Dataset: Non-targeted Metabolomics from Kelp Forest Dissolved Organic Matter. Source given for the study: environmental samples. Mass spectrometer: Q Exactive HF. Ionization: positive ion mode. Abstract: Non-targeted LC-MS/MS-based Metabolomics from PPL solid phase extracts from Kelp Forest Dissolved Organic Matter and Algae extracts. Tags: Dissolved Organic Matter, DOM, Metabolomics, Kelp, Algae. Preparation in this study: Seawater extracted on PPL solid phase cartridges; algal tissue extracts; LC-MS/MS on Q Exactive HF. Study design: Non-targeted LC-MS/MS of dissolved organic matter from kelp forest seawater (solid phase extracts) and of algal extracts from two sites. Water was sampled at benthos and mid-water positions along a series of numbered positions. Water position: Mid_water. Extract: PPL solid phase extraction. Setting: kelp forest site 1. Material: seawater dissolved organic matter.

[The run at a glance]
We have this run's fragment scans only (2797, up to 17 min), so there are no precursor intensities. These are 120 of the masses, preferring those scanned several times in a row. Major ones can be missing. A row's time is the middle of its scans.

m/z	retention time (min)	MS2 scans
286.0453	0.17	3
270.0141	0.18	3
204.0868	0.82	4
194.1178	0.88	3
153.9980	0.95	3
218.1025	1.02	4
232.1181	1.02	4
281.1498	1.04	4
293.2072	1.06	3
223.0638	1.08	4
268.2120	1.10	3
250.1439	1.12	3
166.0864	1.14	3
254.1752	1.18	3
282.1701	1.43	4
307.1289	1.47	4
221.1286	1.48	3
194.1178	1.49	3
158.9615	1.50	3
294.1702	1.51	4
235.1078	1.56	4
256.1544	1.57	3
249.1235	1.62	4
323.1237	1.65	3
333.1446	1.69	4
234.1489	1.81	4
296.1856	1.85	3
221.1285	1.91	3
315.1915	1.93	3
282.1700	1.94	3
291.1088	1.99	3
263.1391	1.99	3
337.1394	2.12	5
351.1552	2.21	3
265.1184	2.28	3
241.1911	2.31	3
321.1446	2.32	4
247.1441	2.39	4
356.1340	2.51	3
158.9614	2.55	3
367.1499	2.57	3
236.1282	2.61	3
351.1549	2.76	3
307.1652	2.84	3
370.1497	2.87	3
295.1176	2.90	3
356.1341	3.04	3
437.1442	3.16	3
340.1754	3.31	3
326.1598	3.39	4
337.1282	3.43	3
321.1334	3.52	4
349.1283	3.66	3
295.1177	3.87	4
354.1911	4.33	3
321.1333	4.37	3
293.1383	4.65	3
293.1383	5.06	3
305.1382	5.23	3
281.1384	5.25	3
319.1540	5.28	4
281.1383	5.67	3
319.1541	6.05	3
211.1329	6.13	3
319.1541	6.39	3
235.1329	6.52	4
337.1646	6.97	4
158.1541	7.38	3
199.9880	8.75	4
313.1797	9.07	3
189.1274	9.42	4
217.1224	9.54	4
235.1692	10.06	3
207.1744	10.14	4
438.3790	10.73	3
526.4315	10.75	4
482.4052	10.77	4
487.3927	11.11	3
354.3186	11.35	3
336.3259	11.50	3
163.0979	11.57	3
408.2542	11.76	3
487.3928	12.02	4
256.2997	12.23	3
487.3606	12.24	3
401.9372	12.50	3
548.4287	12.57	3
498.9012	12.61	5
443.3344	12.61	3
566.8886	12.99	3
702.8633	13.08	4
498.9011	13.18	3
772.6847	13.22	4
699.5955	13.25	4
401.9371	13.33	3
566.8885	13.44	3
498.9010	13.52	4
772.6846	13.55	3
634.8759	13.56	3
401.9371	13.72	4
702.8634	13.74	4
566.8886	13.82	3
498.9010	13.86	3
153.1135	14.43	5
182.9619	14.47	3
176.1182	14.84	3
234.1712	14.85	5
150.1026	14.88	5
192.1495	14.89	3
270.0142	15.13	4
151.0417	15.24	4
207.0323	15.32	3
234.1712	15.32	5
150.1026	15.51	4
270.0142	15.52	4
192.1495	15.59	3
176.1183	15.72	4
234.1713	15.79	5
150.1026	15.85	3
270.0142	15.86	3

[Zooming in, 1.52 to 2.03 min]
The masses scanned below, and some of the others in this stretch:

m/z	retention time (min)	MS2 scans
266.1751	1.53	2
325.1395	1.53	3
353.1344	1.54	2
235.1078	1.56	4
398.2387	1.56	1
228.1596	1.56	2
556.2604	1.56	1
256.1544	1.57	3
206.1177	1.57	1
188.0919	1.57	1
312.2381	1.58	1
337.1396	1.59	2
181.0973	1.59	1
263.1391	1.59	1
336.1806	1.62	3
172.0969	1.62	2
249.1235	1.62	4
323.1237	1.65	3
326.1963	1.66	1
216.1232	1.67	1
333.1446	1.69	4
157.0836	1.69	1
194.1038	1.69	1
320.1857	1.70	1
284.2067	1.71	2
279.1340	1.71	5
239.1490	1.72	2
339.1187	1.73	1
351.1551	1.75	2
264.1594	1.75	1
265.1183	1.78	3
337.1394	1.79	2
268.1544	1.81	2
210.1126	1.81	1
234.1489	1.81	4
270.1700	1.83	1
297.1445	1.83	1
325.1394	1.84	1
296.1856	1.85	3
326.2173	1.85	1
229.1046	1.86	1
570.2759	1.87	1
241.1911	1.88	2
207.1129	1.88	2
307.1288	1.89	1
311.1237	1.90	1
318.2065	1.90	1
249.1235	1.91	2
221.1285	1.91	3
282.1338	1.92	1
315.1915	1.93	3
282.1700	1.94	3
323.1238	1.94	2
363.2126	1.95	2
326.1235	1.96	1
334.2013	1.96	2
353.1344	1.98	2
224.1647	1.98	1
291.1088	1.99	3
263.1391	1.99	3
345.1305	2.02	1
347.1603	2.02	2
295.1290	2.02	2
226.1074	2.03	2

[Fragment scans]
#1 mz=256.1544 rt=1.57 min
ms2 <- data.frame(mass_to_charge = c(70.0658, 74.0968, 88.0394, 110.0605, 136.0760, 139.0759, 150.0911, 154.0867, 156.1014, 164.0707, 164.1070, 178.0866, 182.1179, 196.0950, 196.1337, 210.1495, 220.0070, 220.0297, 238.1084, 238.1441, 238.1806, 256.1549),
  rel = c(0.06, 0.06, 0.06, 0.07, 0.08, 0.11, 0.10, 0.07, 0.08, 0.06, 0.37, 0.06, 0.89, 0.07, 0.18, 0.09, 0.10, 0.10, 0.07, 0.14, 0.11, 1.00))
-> Ion formula C13H22NO4+; adduct and structure open. Confidence 0.99.
Peak formulas, by exact mass:
  70.0658 C4H8N+ (loss of C9H14O4)
  74.0968 C4H12N+ (loss of C9H10O4)
  88.0394 C3H6NO2+ (loss of C10H16O2)
  110.0605 C6H8NO+ (loss of C7H14O3)
  136.0760 C8H10NO+ (loss of C5H12O3)
  139.0759 C8H11O2+ (loss of C5H11NO2)
  150.0911 C9H12NO+ (loss of C4H10O3)
  154.0867 C8H12NO2+ (loss of C5H10O2)
  156.1014 C8H14NO2+ (loss of C5H8O2)
  164.1070 C10H14NO+ (loss of C3H8O3)
  178.0866 C10H12NO2+
  182.1179 C10H16NO2+ (loss of C3H6O2)
  196.1337 C11H18NO2+ (loss of C2H4O2)
  210.1495 C12H20NO2+ (loss of CH2O2)
  238.1441 C13H20NO3+ (loss of H2O)
  256.1549 C13H22NO4+ precursor

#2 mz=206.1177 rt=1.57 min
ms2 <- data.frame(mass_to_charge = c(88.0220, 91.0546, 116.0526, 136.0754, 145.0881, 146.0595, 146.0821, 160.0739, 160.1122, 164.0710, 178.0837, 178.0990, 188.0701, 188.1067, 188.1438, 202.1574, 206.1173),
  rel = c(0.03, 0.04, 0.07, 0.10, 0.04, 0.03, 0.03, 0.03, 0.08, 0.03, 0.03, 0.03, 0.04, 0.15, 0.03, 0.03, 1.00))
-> Ion formula C12H16NO2+; adduct and structure open. Confidence 0.97.
Peak formulas, by exact mass:
  91.0546 C7H7+ (loss of C5H9NO2)
  136.0754 C8H10NO+ (loss of C4H6O)
  145.0881 C10H11N+•
  146.0595 C9H8NO+ (loss of C3H8O)
  160.1122 C11H14N+ (loss of CH2O2)
  164.0710 C9H10NO2+ (loss of C3H6)
  178.0990 C11H14O2+•
  188.1067 C12H14NO+ (loss of H2O)
  206.1173 C12H16NO2+ precursor

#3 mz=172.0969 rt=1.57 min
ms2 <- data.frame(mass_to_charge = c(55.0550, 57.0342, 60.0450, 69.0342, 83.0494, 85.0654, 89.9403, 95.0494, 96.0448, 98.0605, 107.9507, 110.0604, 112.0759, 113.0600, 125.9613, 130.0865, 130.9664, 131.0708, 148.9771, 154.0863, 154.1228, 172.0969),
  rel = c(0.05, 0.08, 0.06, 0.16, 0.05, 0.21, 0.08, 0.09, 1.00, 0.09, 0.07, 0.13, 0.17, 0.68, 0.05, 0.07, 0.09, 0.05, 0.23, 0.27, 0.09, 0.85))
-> Ion formula C8H14NO3+; adduct and structure open. Confidence 0.99.
Peak formulas, by exact mass:
  55.0550 C4H7+ (loss of C4H7NO3)
  57.0342 C3H5O+ (loss of C5H9NO2)
  60.0450 C2H6NO+ (loss of C6H8O2)
  69.0342 C4H5O+ (loss of C4H9NO2)
  83.0494 C5H7O+ (loss of C3H7NO2)
  85.0654 C5H9O+ (loss of C3H5NO2)
  95.0494 C6H7O+ (loss of C2H7NO2)
  96.0448 C5H6NO+ (loss of C3H8O2)
  98.0605 C5H8NO+ (loss of C3H6O2)
  110.0604 C6H8NO+ (loss of C2H6O2)
  112.0759 C6H10NO+ (loss of C2H4O2)
  113.0600 C6H9O2+ (loss of C2H5NO)
  130.0865 C6H12NO2+ (loss of C2H2O)
  131.0708 C6H11O3+ (loss of C2H3N)
  154.0863 C8H12NO2+ (loss of H2O)
  172.0969 C8H14NO3+ precursor

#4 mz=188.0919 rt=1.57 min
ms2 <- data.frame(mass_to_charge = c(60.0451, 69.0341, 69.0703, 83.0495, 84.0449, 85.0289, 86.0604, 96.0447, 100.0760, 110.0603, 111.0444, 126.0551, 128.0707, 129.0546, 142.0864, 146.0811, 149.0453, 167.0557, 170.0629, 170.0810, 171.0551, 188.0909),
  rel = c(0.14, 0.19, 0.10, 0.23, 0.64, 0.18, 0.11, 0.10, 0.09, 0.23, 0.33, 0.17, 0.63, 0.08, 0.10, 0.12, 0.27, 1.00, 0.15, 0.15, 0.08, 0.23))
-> Ion formula C8H14NO4+; adduct and structure open. Confidence 1.00. Likely class: Organooxygen compounds.
Peak formulas, by exact mass:
  60.0451 C2H6NO+ (loss of C6H8O3)
  69.0341 C4H5O+ (loss of C4H9NO3)
  69.0703 C5H9+ (loss of C3H5NO4)
  83.0495 C5H7O+ (loss of C3H7NO3)
  84.0449 C4H6NO+ (loss of C4H8O3)
  85.0289 C4H5O2+ (loss of C4H9NO2)
  86.0604 C4H8NO+ (loss of C4H6O3)
  96.0447 C5H6NO+ (loss of C3H8O3)
  100.0760 C5H10NO+ (loss of C3H4O3)
  110.0603 C6H8NO+ (loss of C2H6O3)
  111.0444 C6H7O2+ (loss of C2H7NO2)
  126.0551 C6H8NO2+ (loss of C2H6O2)
  128.0707 C6H10NO2+ (loss of C2H4O2)
  129.0546 C6H9O3+ (loss of C2H5NO)
  142.0864 C7H12NO2+ (loss of CH2O2)
  146.0811 C6H12NO3+ (loss of C2H2O)
  170.0810 C8H12NO3+ (loss of H2O)
  188.0909 C8H14NO4+ precursor

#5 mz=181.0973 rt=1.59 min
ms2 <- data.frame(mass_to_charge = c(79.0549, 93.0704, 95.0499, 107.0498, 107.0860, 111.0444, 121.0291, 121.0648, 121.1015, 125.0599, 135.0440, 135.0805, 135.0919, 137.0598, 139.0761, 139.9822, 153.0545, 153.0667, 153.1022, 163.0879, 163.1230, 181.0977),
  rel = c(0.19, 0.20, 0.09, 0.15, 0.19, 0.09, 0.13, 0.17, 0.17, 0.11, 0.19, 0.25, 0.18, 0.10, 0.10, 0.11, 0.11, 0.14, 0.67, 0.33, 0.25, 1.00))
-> Ion formula C9H13N2O2+; adduct and structure open. Confidence 0.96.
Peak formulas, by exact mass:
  79.0549 C6H7+ (loss of C3H6N2O2)
  93.0704 C7H9+ (loss of C2H4N2O2)
  95.0499 C6H7O+ (loss of C3H6N2O)
  107.0498 C7H7O+ (loss of C2H6N2O)
  107.0860 C8H11+ (loss of CH2N2O2)
  111.0444 C6H7O2+ (loss of C3H6N2)
  121.0291 C7H5O2+ (loss of C2H8N2)
  121.0648 C8H9O+ (loss of CH4N2O)
  125.0599 C7H9O2+ (loss of C2H4N2)
  135.0440 C8H7O2+ (loss of CH6N2)
  135.0919 C8H11N2+ (loss of CH2O2)
  137.0598 C8H9O2+ (loss of CH4N2)
  139.0761 C8H11O2+ (loss of CH2N2)
  153.0667 C7H9N2O2+ (loss of C2H4)
  153.1022 C8H13N2O+ (loss of CO)
  163.0879 C9H11N2O+ (loss of H2O)
  181.0977 C9H13N2O2+ precursor

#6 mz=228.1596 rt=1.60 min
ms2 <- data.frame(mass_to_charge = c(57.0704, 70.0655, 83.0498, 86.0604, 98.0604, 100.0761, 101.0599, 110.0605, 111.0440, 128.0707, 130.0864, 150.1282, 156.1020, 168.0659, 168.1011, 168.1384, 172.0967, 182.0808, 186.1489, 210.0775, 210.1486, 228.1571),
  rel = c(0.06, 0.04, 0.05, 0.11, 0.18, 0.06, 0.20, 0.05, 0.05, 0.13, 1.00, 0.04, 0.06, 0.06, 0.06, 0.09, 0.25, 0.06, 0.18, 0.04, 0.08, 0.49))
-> C12H22NO3+; most likely C12H21NO3 as [M+H]+. No structure assigned. Confidence 0.79.
Peak formulas, by exact mass:
  57.0704 C4H9+ (loss of C8H13NO3)
  70.0655 C4H8N+ (loss of C8H14O3)
  83.0498 C5H7O+ (loss of C7H15NO2)
  86.0604 C4H8NO+ (loss of C8H14O2)
  98.0604 C5H8NO+ (loss of C7H14O2)
  100.0761 C5H10NO+ (loss of C7H12O2)
  101.0599 C5H9O2+ (loss of C7H13NO)
  110.0605 C6H8NO+ (loss of C6H14O2)
  111.0440 C6H7O2+ (loss of C6H15NO)
  128.0707 C6H10NO2+ (loss of C6H12O)
  130.0864 C6H12NO2+ (loss of C6H10O)
  150.1282 C10H16N+ (loss of C2H6O3)
  156.1020 C8H14NO2+ (loss of C4H8O)
  168.1384 C10H18NO+ (loss of C2H4O2)
  172.0967 C8H14NO3+ (loss of C4H8)
  186.1489 C10H20NO2+ (loss of C2H2O)
  210.1486 C12H20NO2+ (loss of H2O)

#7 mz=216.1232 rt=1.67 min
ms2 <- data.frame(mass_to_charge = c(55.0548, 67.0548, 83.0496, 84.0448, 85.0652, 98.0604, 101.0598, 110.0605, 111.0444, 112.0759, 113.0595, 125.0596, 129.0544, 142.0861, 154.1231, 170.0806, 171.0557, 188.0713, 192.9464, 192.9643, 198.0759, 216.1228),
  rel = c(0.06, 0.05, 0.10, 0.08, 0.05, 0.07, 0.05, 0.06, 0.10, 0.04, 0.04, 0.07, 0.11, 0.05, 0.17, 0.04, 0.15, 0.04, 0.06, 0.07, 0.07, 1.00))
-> Ion formula C10H18NO4+; adduct and structure open. Confidence 0.99.
Peak formulas, by exact mass:
  55.0548 C4H7+ (loss of C6H11NO4)
  67.0548 C5H7+ (loss of C5H11NO4)
  83.0496 C5H7O+ (loss of C5H11NO3)
  84.0448 C4H6NO+ (loss of C6H12O3)
  85.0652 C5H9O+ (loss of C5H9NO3)
  98.0604 C5H8NO+ (loss of C5H10O3)
  101.0598 C5H9O2+ (loss of C5H9NO2)
  110.0605 C6H8NO+ (loss of C4H10O3)
  111.0444 C6H7O2+ (loss of C4H11NO2)
  112.0759 C6H10NO+ (loss of C4H8O3)
  113.0595 C6H9O2+ (loss of C4H9NO2)
  125.0596 C7H9O2+ (loss of C3H9NO2)
  129.0544 C6H9O3+ (loss of C4H9NO)
  142.0861 C7H12NO2+ (loss of C3H6O2)
  154.1231 C9H16NO+ (loss of CH2O3)
  216.1228 C10H18NO4+ precursor

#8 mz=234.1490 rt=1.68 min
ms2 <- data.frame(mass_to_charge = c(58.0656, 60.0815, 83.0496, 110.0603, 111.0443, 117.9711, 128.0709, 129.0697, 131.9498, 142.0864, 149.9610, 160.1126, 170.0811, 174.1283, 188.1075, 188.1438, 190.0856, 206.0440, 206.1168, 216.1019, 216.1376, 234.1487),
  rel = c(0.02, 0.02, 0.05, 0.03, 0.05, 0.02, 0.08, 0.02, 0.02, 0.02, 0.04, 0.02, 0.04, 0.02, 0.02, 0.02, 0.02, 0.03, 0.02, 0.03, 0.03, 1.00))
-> Ion formula C14H20NO2+; adduct and structure open. Confidence 0.99.
Peak formulas, by exact mass:
  58.0656 C3H8N+ (loss of C11H12O2)
  60.0815 C3H10N+ (loss of C11H10O2)
  83.0496 C5H7O+ (loss of C9H13NO)
  110.0603 C6H8NO+ (loss of C8H12O)
  111.0443 C6H7O2+ (loss of C8H13N)
  128.0709 C6H10NO2+ (loss of C8H10)
  129.0697 C10H9+ (loss of C4H11NO2)
  142.0864 C7H12NO2+ (loss of C7H8)
  160.1126 C11H14N+ (loss of C3H6O2)
  174.1283 C12H16N+ (loss of C2H4O2)
  188.1075 C12H14NO+ (loss of C2H6O)
  188.1438 C13H18N+ (loss of CH2O2)
  234.1487 C14H20NO2+ precursor

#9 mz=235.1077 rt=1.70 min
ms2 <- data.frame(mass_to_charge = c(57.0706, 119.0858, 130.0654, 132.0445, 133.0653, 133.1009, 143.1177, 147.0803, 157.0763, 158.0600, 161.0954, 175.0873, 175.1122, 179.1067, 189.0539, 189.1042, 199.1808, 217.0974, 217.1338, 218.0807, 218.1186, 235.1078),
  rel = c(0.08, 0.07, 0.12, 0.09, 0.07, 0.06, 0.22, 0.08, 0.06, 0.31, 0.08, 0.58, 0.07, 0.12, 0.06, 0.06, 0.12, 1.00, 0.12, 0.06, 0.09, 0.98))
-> Ion formula C12H15N2O3+; adduct and structure open. Confidence 1.00.
Peak formulas, by exact mass:
  57.0706 C4H9+ (loss of C8H6N2O3)
  119.0858 C9H11+ (loss of C3H4N2O3)
  130.0654 C9H8N+ (loss of C3H7NO3)
  132.0445 C8H6NO+ (loss of C4H9NO2)
  133.0653 C9H9O+ (loss of C3H6N2O2)
  133.1009 C10H13+ (loss of C2H2N2O3)
  147.0803 C10H11O+ (loss of C2H4N2O2)
  157.0763 C10H9N2+ (loss of C2H6O3)
  158.0600 C10H8NO+ (loss of C2H7NO2)
  175.0873 C10H11N2O+ (loss of C2H4O2)
  179.1067 C11H15O2+ (loss of CN2O)
  217.0974 C12H13N2O2+ (loss of H2O)
  235.1078 C12H15N2O3+ precursor

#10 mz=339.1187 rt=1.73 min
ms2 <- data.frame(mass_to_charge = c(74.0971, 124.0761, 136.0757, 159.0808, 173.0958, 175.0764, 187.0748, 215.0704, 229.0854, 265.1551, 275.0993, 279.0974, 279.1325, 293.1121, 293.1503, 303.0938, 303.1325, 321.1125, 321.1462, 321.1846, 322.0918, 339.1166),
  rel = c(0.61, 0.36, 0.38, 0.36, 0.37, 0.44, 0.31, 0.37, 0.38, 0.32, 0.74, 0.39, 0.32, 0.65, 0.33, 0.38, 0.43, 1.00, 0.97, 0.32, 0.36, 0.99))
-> Neutral losses: C2H4O2 to 279.0974. By mass alone: 136.0757 C8H10NO+, 124.0761 C7H10NO+, 74.0971 C4H12N+. Often a marker: 136.0757 (tyrosine immonium); isomers are possible.

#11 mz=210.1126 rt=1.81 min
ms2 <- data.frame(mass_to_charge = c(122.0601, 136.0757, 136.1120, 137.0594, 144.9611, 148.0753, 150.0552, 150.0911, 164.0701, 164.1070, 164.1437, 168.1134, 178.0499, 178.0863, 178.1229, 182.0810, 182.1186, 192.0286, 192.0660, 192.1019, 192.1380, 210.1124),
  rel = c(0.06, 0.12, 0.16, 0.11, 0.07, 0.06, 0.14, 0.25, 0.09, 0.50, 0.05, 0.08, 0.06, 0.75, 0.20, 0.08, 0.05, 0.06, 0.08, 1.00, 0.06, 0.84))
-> C11H16NO3+; most likely C11H15NO3 as [M+H]+. No structure assigned. Confidence 0.90.
Peak formulas, by exact mass:
  122.0601 C7H8NO+ (loss of C4H8O2)
  136.0757 C8H10NO+ (loss of C3H6O2)
  136.1120 C9H14N+ (loss of C2H2O3)
  137.0594 C8H9O2+ (loss of C3H7NO)
  148.0753 C9H10NO+ (loss of C2H6O2)
  150.0552 C8H8NO2+ (loss of C3H8O)
  150.0911 C9H12NO+ (loss of C2H4O2)
  164.0701 C9H10NO2+ (loss of C2H6O)
  164.1070 C10H14NO+ (loss of CH2O2)
  178.0863 C10H12NO2+ (loss of CH4O)
  182.0810 C9H12NO3+ (loss of C2H4)
  182.1186 C10H16NO2+ (loss of CO)
  192.1019 C11H14NO2+ (loss of H2O)
  210.1124 C11H16NO3+ precursor

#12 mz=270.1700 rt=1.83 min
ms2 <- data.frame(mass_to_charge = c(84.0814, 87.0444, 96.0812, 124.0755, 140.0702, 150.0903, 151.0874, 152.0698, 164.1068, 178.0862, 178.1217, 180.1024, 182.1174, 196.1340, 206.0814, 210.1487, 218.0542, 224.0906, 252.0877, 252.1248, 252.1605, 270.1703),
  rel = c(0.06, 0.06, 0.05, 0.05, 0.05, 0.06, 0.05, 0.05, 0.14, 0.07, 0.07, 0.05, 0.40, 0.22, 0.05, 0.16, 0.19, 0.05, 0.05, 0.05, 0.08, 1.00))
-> Ion formula C14H24NO4+; adduct and structure open. Confidence 0.91.
Peak formulas, by exact mass:
  84.0814 C5H10N+ (loss of C9H14O4)
  87.0444 C4H7O2+ (loss of C10H17NO2)
  96.0812 C6H10N+ (loss of C8H14O4)
  124.0755 C7H10NO+ (loss of C7H14O3)
  140.0702 C7H10NO2+ (loss of C7H14O2)
  164.1068 C10H14NO+ (loss of C4H10O3)
  180.1024 C10H14NO2+ (loss of C4H10O2)
  182.1174 C10H16NO2+ (loss of C4H8O2)
  196.1340 C11H18NO2+ (loss of C3H6O2)
  210.1487 C12H20NO2+ (loss of C2H4O2)
  252.1605 C14H22NO3+ (loss of H2O)
  270.1703 C14H24NO4+ precursor

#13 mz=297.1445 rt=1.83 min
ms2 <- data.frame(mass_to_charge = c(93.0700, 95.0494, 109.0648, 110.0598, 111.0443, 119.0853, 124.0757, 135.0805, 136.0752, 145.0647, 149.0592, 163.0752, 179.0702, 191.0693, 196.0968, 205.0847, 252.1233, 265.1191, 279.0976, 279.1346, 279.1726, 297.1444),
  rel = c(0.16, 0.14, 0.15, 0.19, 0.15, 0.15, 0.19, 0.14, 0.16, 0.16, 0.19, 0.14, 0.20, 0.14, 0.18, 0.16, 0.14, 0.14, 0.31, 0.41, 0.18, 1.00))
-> Best ion formula, uncertain: C14H21N2O5+. A better scan would help confirm this. Confidence 0.80.
Peak formulas, by exact mass:
  93.0700 C7H9+
  95.0494 C6H7O+
  109.0648 C7H9O+ (loss of C7H12N2O4)
  110.0598 C6H8NO+ (loss of C8H13NO4)
  111.0443 C6H7O2+ (loss of C8H14N2O3)
  119.0853 C9H11+ (loss of C5H10N2O5)
  124.0757 C7H10NO+ (loss of C7H11NO4)
  135.0805 C9H11O+ (loss of C5H10N2O4)
  136.0752 C8H10NO+ (loss of C6H11NO4)
  145.0647 C10H9O+ (loss of C4H12N2O4)
  149.0592 C9H9O2+ (loss of C5H12N2O3)
  163.0752 C10H11O2+ (loss of C4H10N2O3)
  179.0702 C10H11O3+ (loss of C4H10N2O2)
  196.0968 C10H14NO3+ (loss of C4H7NO2)
  252.1233 C13H18NO4+ (loss of CH3NO)
  265.1191 C13H17N2O4+ (loss of CH4O)
  279.1346 C14H19N2O4+ (loss of H2O)
  297.1444 C14H21N2O5+ precursor

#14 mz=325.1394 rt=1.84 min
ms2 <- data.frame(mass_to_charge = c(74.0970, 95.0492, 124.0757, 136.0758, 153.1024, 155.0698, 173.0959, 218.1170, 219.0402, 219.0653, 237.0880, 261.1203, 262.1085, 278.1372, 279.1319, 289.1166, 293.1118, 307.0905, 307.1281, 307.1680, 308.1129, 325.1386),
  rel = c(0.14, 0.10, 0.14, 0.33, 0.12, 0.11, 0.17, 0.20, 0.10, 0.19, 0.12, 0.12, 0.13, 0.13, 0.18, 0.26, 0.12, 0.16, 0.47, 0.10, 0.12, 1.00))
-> Ion formula C15H21N2O6+; adduct and structure open. Confidence 0.98.
Peak formulas, by exact mass:
  74.0970 C4H12N+
  95.0492 C6H7O+
  124.0757 C7H10NO+
  136.0758 C8H10NO+ (loss of C7H11NO5)
  153.1024 C8H13N2O+ (loss of C7H8O5)
  155.0698 C8H11O3+ (loss of C7H10N2O3)
  173.0959 C12H13O+ (loss of C3H8N2O5)
  219.0653 C12H11O4+ (loss of C3H10N2O2)
  237.0880 C11H13N2O4+ (loss of C4H8O2)
  262.1085 C14H16NO4+ (loss of CH5NO2)
  308.1129 C15H18NO6+ (loss of NH3)
  325.1386 C15H21N2O6+ precursor

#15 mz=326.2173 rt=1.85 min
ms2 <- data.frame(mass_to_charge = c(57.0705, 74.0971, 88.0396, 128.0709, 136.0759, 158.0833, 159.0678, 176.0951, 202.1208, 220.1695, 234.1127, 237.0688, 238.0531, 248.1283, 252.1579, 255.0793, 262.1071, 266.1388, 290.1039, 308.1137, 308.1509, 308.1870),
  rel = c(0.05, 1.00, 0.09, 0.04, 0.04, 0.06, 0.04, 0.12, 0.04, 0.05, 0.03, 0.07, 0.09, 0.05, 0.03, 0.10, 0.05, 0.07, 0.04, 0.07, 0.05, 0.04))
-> Candidate ion formulas, none certain: C14H32NO7+, score 0.11. By mass alone: 88.0396 C3H6NO2+, 74.0971 C4H12N+.

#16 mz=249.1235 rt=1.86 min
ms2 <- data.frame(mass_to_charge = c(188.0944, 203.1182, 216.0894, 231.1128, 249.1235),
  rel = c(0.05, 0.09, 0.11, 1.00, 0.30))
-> C13H17N2O3+; most likely C13H16N2O3 as [M+H]+. No structure assigned. Confidence 0.74.
Peak formulas, by exact mass:
  203.1182 C12H15N2O+ (loss of CH2O2)
  216.0894 C12H12N2O2+•
  231.1128 C13H15N2O2+ (loss of H2O)
  249.1235 C13H17N2O3+ precursor
Structure candidates for C13H16N2O3 [M+H]+, most likely first:
  0.07 CC1=C(N2CC2)C(=O)C(CCO)=C(N2CC2)C1=O
  0.07 Cc1c(CO)c2c(n1C)C(=O)C=C(N(C)C)C2=O
  0.86 not listed

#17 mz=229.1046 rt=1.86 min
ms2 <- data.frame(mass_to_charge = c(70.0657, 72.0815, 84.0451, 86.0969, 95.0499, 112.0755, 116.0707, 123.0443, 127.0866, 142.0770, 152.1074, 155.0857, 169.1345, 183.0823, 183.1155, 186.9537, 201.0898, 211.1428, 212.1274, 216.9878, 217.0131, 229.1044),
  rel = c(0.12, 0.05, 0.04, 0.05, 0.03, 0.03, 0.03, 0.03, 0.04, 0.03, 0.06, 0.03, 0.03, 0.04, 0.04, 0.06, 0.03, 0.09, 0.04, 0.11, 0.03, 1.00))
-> By mass alone: 155.0857 C12H11+, 152.1074 C9H14NO+, 127.0866 C6H11N2O+, 112.0755 C6H10NO+, 86.0969 C5H12N+, 70.0657 C4H8N+. Often a marker: 86.0969 (leucine or isoleucine immonium), 70.0657 (proline immonium); isomers are possible.

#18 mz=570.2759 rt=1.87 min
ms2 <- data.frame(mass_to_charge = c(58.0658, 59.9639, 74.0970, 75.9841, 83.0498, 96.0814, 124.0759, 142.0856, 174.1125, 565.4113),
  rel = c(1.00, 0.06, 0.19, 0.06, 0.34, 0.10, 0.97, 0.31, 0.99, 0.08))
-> Best ion formula, uncertain: C24H44NO14+. Confidence 0.67.
Peak formulas, by exact mass:
  58.0658 C3H8N+
  74.0970 C4H12N+
  83.0498 C5H7O+
  96.0814 C6H10N+
  124.0759 C7H10NO+
  174.1125 C8H16NO3+

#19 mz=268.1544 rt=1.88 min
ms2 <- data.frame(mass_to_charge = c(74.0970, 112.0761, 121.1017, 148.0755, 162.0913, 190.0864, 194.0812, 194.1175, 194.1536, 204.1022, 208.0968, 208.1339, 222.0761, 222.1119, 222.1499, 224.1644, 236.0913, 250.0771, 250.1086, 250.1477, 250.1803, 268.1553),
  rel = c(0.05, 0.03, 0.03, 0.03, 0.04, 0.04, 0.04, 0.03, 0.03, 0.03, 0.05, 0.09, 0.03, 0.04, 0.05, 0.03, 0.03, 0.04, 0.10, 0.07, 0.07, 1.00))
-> C14H22NO4+; most likely C14H21NO4 as [M+H]+. No structure assigned. Confidence 0.80.
Peak formulas, by exact mass:
  74.0970 C4H12N+ (loss of C10H10O4)
  112.0761 C6H10NO+ (loss of C8H12O3)
  121.1017 C9H13+ (loss of C5H9NO4)
  148.0755 C9H10NO+ (loss of C5H12O3)
  162.0913 C10H12NO+ (loss of C4H10O3)
  190.0864 C11H12NO2+
  194.0812 C10H12NO3+ (loss of C4H10O)
  194.1175 C11H16NO2+ (loss of C3H6O2)
  194.1536 C12H20NO+ (loss of C2H2O3)
  204.1022 C12H14NO2+
  208.0968 C11H14NO3+ (loss of C3H8O)
  208.1339 C12H18NO2+ (loss of C2H4O2)
  222.1499 C13H20NO2+ (loss of CH2O2)
  224.1644 C13H22NO2+ (loss of CO2)
  268.1553 C14H22NO4+ precursor
Structure candidates for C14H21NO4 [M+H]+, most likely first:
  0.24 3,5-diethoxycarbonyl-1,4-dihydrocollidine, CCOC(=O)C1=C(C)NC(C)=C(C(=O)OCC)C1C
  0.09 Aspersitin, CCC(C)C(=O)C1=C(N)C(C)(O)C(=O)C(C)=C1OC
  0.67 not listed

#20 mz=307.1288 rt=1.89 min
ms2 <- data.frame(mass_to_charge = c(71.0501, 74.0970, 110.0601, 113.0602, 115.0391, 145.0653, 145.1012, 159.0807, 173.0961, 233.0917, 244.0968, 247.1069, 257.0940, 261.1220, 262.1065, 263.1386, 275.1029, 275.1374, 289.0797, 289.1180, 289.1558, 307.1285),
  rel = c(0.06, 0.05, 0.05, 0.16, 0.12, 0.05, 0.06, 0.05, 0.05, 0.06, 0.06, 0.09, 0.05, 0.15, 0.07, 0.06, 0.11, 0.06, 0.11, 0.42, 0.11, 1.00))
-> Ion formula C15H19N2O5+; adduct and structure open.

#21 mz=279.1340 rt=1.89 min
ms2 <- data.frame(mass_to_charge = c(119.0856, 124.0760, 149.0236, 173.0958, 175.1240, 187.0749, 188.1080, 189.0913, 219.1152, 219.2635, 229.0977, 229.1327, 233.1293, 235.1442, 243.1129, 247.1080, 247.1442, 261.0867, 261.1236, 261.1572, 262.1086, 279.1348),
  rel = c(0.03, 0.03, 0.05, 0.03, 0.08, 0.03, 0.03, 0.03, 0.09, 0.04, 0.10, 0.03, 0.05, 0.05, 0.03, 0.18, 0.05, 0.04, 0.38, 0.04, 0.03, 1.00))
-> Ion formula C14H19N2O4+; adduct and structure open. Confidence 0.95.
Peak formulas, by exact mass:
  119.0856 C9H11+ (loss of C5H8N2O4)
  124.0760 C7H10NO+ (loss of C7H9NO3)
  149.0236 C8H5O3+ (loss of C6H14N2O)
  173.0958 C12H13O+ (loss of C2H6N2O3)
  175.1240 C11H15N2+ (loss of C3H4O4)
  188.1080 C12H14NO+ (loss of C2H5NO3)
  189.0913 C12H13O2+ (loss of C2H6N2O2)
  229.0977 C13H13N2O2+
  233.1293 C13H17N2O2+ (loss of CH2O2)
  235.1442 C13H19N2O2+ (loss of CO2)
  243.1129 C14H15N2O2+ (loss of 2 H2O)
  247.1080 C13H15N2O3+ (loss of CH4O)
  261.1236 C14H17N2O3+ (loss of H2O)
  262.1086 C14H16NO4+ (loss of NH3)
  279.1348 C14H19N2O4+ precursor

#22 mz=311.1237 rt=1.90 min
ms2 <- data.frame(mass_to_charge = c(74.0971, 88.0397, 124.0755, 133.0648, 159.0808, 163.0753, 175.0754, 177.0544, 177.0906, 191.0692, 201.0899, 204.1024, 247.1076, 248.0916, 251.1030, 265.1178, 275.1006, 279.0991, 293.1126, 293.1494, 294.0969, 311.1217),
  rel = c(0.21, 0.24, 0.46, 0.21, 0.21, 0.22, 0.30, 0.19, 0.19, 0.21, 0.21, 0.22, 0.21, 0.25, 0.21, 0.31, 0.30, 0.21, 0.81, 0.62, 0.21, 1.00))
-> Best ion formula, uncertain: C14H19N2O6+. Confidence 0.89.
Peak formulas, by exact mass:
  74.0971 C4H12N+
  88.0397 C3H6NO2+
  124.0755 C7H10NO+ (loss of C7H9NO5)
  133.0648 C9H9O+ (loss of C5H10N2O5)
  159.0808 C11H11O+ (loss of C3H8N2O5)
  163.0753 C10H11O2+ (loss of C4H8N2O4)
  175.0754 C11H11O2+ (loss of C3H8N2O4)
  177.0544 C10H9O3+ (loss of C4H10N2O3)
  177.0906 C11H13O2+ (loss of C3H6N2O4)
  204.1024 C12H14NO2+ (loss of C2H5NO4)
  247.1076 C13H15N2O3+ (loss of CH2O2 + H2O)
  248.0916 C13H14NO4+ (loss of CH5NO2)
  251.1030 C12H15N2O4+ (loss of C2H4O2)
  279.0991 C13H15N2O5+ (loss of CH4O)
  311.1217 C14H19N2O6+ precursor

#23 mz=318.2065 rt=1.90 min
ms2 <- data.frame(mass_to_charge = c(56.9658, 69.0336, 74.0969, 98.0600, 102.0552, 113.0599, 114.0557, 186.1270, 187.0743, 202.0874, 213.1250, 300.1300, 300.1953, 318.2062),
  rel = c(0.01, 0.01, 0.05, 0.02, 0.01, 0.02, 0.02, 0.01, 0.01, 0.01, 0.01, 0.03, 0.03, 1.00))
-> Ion formula C19H28NO3+; adduct and structure open. Confidence 0.95.
Peak formulas, by exact mass:
  69.0336 C4H5O+
  74.0969 C4H12N+
  98.0600 C5H8NO+
  102.0552 C4H8NO2+
  113.0599 C6H9O2+
  114.0557 C5H8NO2+
  202.0874 C12H12NO2+ (loss of C7H16O)
  318.2062 C19H28NO3+ precursor

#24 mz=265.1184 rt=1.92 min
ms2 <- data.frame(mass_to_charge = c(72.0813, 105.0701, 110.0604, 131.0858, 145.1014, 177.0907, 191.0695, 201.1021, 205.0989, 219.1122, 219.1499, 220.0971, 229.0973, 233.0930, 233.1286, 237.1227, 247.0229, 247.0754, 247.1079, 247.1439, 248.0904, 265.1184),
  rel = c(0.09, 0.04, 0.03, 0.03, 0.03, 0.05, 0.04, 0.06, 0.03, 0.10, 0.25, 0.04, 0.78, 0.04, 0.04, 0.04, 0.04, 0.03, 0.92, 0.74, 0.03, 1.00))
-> Ion formula C13H17N2O4+; adduct and structure open. Confidence 0.99.
Peak formulas, by exact mass:
  72.0813 C4H10N+ (loss of C9H7NO4)
  177.0907 C11H13O2+ (loss of C2H4N2O2)
  201.1021 C12H13N2O+ (loss of CH2O2 + H2O)
  220.0971 C12H14NO3+ (loss of CH3NO)
  229.0973 C13H13N2O2+ (loss of 2 H2O)
  233.0930 C12H13N2O3+ (loss of CH4O)
  247.1079 C13H15N2O3+ (loss of H2O)
  265.1184 C13H17N2O4+ precursor

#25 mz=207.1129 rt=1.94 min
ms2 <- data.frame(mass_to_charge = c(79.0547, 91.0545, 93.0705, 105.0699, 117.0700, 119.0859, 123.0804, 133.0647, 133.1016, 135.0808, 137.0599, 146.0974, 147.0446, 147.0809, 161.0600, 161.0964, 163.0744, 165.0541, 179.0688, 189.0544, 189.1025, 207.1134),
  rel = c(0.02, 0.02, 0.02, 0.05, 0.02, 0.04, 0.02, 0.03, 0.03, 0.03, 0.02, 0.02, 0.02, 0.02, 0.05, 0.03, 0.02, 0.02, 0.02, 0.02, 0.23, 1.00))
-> Ion formula C11H15N2O2+; adduct and structure open. Confidence 0.98.
Peak formulas, by exact mass:
  79.0547 C6H7+ (loss of C5H8N2O2)
  91.0545 C7H7+ (loss of C4H8N2O2)
  93.0705 C7H9+ (loss of C4H6N2O2)
  105.0699 C8H9+ (loss of C3H6N2O2)
  117.0700 C9H9+ (loss of C2H6N2O2)
  119.0859 C9H11+ (loss of C2H4N2O2)
  123.0804 C8H11O+ (loss of C3H4N2O)
  133.0647 C9H9O+ (loss of C2H6N2O)
  133.1016 C10H13+ (loss of CH2N2O2)
  135.0808 C9H11O+ (loss of C2H4N2O)
  137.0599 C8H9O2+ (loss of C3H6N2)
  146.0974 C10H12N+ (loss of CH3NO2)
  147.0446 C9H7O2+ (loss of C2H8N2)
  147.0809 C10H11O+ (loss of CH4N2O)
  161.0600 C10H9O2+ (loss of CH6N2)
  189.1025 C11H13N2O+ (loss of H2O)
  207.1134 C11H15N2O2+ precursor

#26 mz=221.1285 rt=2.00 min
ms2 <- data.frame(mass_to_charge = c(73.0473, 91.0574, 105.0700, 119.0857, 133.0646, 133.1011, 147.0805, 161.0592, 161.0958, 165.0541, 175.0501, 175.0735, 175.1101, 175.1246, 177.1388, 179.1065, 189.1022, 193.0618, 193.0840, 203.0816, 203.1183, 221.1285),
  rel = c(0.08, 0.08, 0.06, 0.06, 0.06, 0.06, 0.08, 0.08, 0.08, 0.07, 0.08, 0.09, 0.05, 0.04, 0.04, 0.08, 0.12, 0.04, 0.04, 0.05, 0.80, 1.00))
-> C12H17N2O2+; most likely C12H16N2O2 as [M+H]+. No structure assigned. Confidence 0.85.
Peak formulas, by exact mass:
  105.0700 C8H9+ (loss of C4H8N2O2)
  119.0857 C9H11+ (loss of C3H6N2O2)
  133.0646 C9H9O+ (loss of C3H8N2O)
  133.1011 C10H13+ (loss of C2H4N2O2)
  147.0805 C10H11O+ (loss of C2H6N2O)
  161.0592 C10H9O2+ (loss of C2H8N2)
  161.0958 C11H13O+ (loss of CH4N2O)
  177.1388 C11H17N2+ (loss of CO2)
  179.1065 C11H15O2+ (loss of CH2N2)
  189.1022 C11H13N2O+ (loss of CH4O)
  203.1183 C12H15N2O+ (loss of H2O)
  221.1285 C12H17N2O2+ precursor

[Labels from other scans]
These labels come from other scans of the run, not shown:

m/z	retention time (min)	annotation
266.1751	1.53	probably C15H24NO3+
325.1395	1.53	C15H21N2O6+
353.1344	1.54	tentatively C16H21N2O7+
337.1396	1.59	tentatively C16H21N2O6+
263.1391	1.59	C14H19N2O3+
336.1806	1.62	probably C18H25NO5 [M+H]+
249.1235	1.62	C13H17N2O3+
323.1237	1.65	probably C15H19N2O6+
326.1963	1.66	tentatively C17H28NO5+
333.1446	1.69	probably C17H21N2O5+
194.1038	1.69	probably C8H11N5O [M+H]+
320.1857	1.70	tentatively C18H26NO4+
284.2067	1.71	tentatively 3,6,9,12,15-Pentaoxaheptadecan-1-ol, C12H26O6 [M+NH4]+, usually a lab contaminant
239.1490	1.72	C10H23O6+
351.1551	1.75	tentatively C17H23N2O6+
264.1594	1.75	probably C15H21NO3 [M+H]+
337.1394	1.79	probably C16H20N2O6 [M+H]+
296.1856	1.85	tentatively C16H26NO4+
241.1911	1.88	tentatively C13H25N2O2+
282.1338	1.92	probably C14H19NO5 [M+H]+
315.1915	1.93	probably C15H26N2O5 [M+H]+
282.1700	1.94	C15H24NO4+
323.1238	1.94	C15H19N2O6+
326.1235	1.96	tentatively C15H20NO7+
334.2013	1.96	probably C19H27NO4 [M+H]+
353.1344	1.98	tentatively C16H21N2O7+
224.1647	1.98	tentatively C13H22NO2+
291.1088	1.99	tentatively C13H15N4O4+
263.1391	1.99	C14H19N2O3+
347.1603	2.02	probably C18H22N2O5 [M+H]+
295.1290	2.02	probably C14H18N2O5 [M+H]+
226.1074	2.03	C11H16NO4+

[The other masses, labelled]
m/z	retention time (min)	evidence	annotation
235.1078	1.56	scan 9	C12H15N2O3+
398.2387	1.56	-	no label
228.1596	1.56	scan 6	probably C12H21NO3 [M+H]+
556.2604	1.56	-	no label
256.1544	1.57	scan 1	C13H22NO4+
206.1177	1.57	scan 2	C12H16NO2+
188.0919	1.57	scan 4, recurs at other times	C8H14NO4+ (perhaps background, or a peak's tail)
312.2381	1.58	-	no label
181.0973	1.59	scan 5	C9H13N2O2+
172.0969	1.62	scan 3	C8H14NO3+
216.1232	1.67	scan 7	C10H18NO4+
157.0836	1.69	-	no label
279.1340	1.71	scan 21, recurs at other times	C14H19N2O4+ (perhaps background, or a peak's tail)
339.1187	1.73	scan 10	no label
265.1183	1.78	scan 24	C13H17N2O4+
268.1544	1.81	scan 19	probably C14H21NO4 [M+H]+
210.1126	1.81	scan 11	probably C11H15NO3 [M+H]+
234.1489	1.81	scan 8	C14H20NO2+
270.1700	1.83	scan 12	C14H24NO4+
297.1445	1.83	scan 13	tentatively C14H21N2O5+
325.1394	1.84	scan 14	C15H21N2O6+
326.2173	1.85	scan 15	no label
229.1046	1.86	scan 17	no label
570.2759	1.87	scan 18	tentatively C24H44NO14+
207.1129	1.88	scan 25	C11H15N2O2+
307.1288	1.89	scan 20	probably C15H19N2O5+
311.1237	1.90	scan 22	tentatively C14H19N2O6+
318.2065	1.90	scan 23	C19H28NO3+
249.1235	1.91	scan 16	probably C13H16N2O3 [M+H]+
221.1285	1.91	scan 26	probably C12H16N2O2 [M+H]+
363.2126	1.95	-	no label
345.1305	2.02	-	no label